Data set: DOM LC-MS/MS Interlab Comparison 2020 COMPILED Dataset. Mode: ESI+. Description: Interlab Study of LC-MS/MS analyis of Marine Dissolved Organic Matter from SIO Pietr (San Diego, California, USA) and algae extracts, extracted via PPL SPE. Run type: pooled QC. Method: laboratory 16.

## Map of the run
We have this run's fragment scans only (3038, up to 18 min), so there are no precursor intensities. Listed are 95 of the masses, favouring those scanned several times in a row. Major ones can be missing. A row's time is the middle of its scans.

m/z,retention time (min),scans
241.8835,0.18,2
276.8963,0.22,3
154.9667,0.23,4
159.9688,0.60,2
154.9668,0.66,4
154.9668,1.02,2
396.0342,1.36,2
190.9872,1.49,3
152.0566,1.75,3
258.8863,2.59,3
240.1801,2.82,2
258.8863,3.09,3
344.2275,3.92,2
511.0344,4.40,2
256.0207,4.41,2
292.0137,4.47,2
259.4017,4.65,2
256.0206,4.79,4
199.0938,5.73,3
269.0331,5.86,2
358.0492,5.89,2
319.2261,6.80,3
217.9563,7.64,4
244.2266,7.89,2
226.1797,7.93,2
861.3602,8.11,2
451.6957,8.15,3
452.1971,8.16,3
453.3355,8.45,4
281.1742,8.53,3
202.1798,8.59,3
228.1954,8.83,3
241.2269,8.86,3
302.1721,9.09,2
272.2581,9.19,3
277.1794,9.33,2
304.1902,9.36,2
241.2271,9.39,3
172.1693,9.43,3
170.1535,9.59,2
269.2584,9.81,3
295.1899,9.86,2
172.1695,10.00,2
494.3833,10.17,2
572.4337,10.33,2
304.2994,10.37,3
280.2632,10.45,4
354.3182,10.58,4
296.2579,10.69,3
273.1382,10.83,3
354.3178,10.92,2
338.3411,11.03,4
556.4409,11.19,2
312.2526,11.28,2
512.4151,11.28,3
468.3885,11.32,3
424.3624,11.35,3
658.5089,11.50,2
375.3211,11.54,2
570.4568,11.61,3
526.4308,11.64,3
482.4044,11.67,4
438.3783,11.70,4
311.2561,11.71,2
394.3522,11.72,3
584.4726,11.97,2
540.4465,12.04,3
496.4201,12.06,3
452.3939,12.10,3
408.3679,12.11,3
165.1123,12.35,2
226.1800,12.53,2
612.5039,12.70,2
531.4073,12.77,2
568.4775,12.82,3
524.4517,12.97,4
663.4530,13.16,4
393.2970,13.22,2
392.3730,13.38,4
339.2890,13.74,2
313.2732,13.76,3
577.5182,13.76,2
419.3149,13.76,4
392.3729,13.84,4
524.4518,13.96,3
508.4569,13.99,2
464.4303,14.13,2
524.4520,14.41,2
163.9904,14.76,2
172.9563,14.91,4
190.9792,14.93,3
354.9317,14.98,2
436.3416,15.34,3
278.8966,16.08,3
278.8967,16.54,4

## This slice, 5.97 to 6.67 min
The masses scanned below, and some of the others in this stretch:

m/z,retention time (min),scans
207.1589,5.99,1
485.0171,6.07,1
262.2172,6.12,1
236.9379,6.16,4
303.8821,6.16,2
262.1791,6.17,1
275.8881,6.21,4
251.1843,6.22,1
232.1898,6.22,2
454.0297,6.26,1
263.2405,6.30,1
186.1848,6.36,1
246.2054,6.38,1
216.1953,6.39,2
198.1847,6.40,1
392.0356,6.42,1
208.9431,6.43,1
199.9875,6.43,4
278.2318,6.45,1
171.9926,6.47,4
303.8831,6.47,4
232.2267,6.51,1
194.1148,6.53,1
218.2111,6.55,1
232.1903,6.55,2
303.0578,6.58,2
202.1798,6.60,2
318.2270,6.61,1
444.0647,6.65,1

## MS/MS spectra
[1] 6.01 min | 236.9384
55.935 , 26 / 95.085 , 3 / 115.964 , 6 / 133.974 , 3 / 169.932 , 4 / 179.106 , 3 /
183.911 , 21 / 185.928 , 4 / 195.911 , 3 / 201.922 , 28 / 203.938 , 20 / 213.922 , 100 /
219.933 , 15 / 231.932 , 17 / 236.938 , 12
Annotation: Likely inorganic or metal-containing ion. Estimated probability 0.80.

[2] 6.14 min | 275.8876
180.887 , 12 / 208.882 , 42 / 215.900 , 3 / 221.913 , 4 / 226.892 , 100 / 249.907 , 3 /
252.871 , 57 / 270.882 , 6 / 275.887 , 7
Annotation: Likely inorganic or metal-containing ion. Estimated probability 0.80.

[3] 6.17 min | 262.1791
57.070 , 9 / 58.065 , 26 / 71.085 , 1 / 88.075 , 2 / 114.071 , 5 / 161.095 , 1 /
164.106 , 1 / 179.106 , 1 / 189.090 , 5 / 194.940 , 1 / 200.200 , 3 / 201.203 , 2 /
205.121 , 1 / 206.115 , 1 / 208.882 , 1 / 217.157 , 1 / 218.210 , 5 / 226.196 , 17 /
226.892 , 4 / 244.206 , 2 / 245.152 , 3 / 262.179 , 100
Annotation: Losses from the precursor: NH3 to 245.152. No confident formula. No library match.

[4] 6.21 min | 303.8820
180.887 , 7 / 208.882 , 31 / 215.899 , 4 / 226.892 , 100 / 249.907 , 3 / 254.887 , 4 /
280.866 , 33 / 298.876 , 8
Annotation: Likely inorganic or metal-containing ion. Estimated probability 0.80.

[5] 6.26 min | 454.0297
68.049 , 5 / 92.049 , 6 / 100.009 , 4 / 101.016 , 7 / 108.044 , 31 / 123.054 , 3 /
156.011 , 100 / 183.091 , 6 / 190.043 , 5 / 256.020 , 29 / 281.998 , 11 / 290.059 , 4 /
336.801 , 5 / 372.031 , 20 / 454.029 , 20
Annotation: No confident formula. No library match.

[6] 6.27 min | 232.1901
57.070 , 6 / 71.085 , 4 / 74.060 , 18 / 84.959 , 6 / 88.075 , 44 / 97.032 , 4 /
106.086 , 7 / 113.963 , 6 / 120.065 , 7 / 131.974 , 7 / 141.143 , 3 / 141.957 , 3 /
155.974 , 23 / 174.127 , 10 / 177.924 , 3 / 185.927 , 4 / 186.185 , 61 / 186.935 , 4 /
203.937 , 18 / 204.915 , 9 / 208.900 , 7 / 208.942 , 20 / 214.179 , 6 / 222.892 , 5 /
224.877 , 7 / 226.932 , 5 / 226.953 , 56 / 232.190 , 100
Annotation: Ion C12H26NO3+, likely [M+H]+ of C12H25NO3; structure open.

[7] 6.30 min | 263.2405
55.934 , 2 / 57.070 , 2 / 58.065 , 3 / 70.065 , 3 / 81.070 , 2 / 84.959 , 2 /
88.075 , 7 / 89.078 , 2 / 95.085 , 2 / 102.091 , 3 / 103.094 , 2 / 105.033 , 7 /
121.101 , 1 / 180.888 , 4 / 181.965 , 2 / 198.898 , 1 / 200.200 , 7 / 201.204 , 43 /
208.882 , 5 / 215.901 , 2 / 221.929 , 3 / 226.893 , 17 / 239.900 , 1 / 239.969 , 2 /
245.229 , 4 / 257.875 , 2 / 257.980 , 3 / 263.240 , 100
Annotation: Tentative composition C14H32NO3+. The selected precursor is its M+1 isotope peak.

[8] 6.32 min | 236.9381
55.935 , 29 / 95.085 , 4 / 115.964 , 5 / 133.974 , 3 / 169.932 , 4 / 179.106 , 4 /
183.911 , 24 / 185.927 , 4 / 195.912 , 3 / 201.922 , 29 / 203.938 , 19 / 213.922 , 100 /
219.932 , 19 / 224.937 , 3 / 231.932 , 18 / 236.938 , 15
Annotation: Likely inorganic or metal-containing ion. Estimated probability 0.80.

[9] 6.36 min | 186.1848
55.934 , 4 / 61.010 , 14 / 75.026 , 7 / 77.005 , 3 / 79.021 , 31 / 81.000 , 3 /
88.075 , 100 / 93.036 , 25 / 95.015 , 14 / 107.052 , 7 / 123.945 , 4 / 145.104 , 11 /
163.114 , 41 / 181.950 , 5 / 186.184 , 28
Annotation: Ion formula C11H24NO+; adduct and structure open. Possibly formed in the source. Some main peaks are unassigned, so the spectrum may be mixed.

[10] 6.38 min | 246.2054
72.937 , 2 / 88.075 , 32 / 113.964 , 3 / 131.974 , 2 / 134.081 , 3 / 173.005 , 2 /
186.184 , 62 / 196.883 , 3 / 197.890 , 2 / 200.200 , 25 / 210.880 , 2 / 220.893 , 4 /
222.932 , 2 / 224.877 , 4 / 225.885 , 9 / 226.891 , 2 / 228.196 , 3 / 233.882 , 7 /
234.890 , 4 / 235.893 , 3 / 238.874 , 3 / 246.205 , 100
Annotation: Losses from the precursor: CH2O2 to 200.200, C2H4O2 to 186.184. Ranked ion formulas (unconfirmed): C13H28NO3+ 0.75. Top candidate: [M+H]+ of C13H27NO3. Assuming C13H28NO3+: assigned ions: 228.196 C13H26NO2+, 200.200 C12H26NO+, 186.184 C11H24NO+, 134.081 C5H12NO3+, 88.075 C4H10NO+. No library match.

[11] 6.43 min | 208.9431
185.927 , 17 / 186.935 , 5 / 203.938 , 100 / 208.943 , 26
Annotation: Likely inorganic or metal-containing ion. Estimated probability 0.80.

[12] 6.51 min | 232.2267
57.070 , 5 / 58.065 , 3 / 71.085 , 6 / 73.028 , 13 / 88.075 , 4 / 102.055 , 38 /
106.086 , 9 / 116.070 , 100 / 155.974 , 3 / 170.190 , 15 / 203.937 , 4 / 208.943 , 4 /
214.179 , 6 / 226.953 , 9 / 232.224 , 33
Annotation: Ion C13H30NO2+, likely [M+H]+ of C13H29NO2; structure open.

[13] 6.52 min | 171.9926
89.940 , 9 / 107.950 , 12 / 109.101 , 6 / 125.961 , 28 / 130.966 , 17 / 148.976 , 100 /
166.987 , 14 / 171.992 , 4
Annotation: Likely inorganic or metal-containing ion. Estimated probability 0.80.

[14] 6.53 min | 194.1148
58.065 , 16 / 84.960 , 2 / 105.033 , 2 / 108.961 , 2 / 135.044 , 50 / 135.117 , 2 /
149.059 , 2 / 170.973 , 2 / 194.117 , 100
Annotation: Ion C11H16NO2+, likely [M+H]+ of C11H15NO2; structure open. Estimated probability 0.85.
Candidates for C11H15NO2 [M+H]+, with the chance of each:
- Butyl 4-aminobenzoate, CCCCOC(=O)c1ccc(N)cc1, p=26%
- not listed, p=74%
Peaks:
- 194.117 C11H16NO2+ (precursor)
- 135.117 C10H15+
- 135.044 C8H7O2+
- 58.065 C3H8N+

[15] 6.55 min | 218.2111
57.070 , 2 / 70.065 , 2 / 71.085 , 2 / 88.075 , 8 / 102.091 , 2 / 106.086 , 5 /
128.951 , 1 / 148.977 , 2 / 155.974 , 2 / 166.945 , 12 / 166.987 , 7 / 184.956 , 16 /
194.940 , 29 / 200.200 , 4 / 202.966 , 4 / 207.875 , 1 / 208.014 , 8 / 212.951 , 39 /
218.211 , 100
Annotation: Ion formula C12H28NO2+; adduct and structure open.

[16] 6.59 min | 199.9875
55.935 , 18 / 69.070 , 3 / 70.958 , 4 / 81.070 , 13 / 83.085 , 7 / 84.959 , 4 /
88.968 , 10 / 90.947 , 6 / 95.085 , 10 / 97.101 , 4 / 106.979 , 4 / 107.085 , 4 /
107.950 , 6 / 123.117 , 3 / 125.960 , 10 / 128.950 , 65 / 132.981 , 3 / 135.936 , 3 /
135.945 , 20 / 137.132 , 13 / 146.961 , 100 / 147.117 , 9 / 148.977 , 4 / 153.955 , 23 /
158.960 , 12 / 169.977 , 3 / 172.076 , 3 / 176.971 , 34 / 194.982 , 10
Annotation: Likely inorganic or metal-containing ion. Estimated probability 0.80.

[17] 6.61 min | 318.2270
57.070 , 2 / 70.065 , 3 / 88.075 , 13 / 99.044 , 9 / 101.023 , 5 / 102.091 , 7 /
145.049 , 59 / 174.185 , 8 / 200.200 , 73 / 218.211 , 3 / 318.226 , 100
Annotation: Tentative composition C16H32NO5+. Estimated probability 0.69.
Candidates for C16H31NO5 [M+H]+, with the chance of each:
- CCCCCCCCN(CCO)CCOC(=O)CCC(=O)O (in silico), p=16%
- not listed, p=84%
Peaks:
- 318.226 C16H32NO5+ (precursor)
- 218.211 C12H28NO2+
- 200.200 C12H26NO+
- 174.185 C10H24NO+
- 145.049 C6H9O4+
- 102.091 C5H12NO+
- 101.023 C4H5O3+
- 99.044 C5H7O2+
- 88.075 C4H10NO+

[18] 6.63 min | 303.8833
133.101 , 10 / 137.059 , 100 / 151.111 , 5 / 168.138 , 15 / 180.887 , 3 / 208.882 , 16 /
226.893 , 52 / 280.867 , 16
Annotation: Likely inorganic or metal-containing ion. This scan alone may not settle the call. Estimated probability 0.78.

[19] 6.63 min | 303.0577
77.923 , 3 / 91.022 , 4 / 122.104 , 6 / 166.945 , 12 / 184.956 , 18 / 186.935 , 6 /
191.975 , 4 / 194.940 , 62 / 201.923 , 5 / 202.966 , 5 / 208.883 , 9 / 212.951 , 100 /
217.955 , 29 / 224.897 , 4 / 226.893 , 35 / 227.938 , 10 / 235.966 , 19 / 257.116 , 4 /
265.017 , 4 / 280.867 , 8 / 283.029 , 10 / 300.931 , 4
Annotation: Likely inorganic or metal-containing ion. Estimated probability 0.80.

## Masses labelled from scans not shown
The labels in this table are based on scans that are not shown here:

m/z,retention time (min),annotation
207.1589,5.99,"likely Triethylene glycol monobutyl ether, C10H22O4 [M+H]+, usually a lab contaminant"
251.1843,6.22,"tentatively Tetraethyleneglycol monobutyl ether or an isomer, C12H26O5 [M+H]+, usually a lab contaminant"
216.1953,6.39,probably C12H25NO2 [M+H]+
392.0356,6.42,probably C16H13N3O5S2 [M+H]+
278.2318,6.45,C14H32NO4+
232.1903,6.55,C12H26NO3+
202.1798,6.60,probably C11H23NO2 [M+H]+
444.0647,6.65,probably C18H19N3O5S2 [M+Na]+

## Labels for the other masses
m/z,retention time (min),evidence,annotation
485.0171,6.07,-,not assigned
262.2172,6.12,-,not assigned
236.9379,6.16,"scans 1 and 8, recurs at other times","probably an inorganic or metal-containing ion (perhaps background, or a peak's tail)"
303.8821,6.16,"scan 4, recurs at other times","probably an inorganic or metal-containing ion (perhaps background, or a peak's tail)"
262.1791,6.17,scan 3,not assigned
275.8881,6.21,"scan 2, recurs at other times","probably an inorganic or metal-containing ion (perhaps background, or a peak's tail)"
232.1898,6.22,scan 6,probably C12H25NO3 [M+H]+
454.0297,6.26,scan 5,not assigned
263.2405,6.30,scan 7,perhaps an isotope peak of C14H32NO3+
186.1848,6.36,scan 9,probably C11H24NO+ (the spectrum may be mixed)
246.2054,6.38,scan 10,not assigned
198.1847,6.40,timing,probably [M+H-H2O]+ of the molecule that gives 216.1953 (C12H25NO2)
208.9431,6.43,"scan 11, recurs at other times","probably an inorganic or metal-containing ion (perhaps background, or a peak's tail)"
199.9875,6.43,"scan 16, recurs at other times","probably an inorganic or metal-containing ion (perhaps background, or a peak's tail)"
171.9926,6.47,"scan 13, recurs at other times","probably an inorganic or metal-containing ion (perhaps background, or a peak's tail)"
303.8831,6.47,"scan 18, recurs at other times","probably an inorganic or metal-containing ion (perhaps background, or a peak's tail)"
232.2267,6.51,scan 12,probably C13H29NO2 [M+H]+
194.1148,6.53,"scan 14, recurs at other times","probably C11H15NO2 [M+H]+ (perhaps background, or a peak's tail)"
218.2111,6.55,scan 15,probably C12H28NO2+
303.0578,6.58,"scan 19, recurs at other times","probably an inorganic or metal-containing ion (perhaps background, or a peak's tail)"
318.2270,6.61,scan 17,tentatively C16H32NO5+

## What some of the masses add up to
- At 6.39 min, 2 masses probably come from one molecule, C12H25NO2: 216.1953 [M+H]+ and 198.1847 [M+H-H2O]+.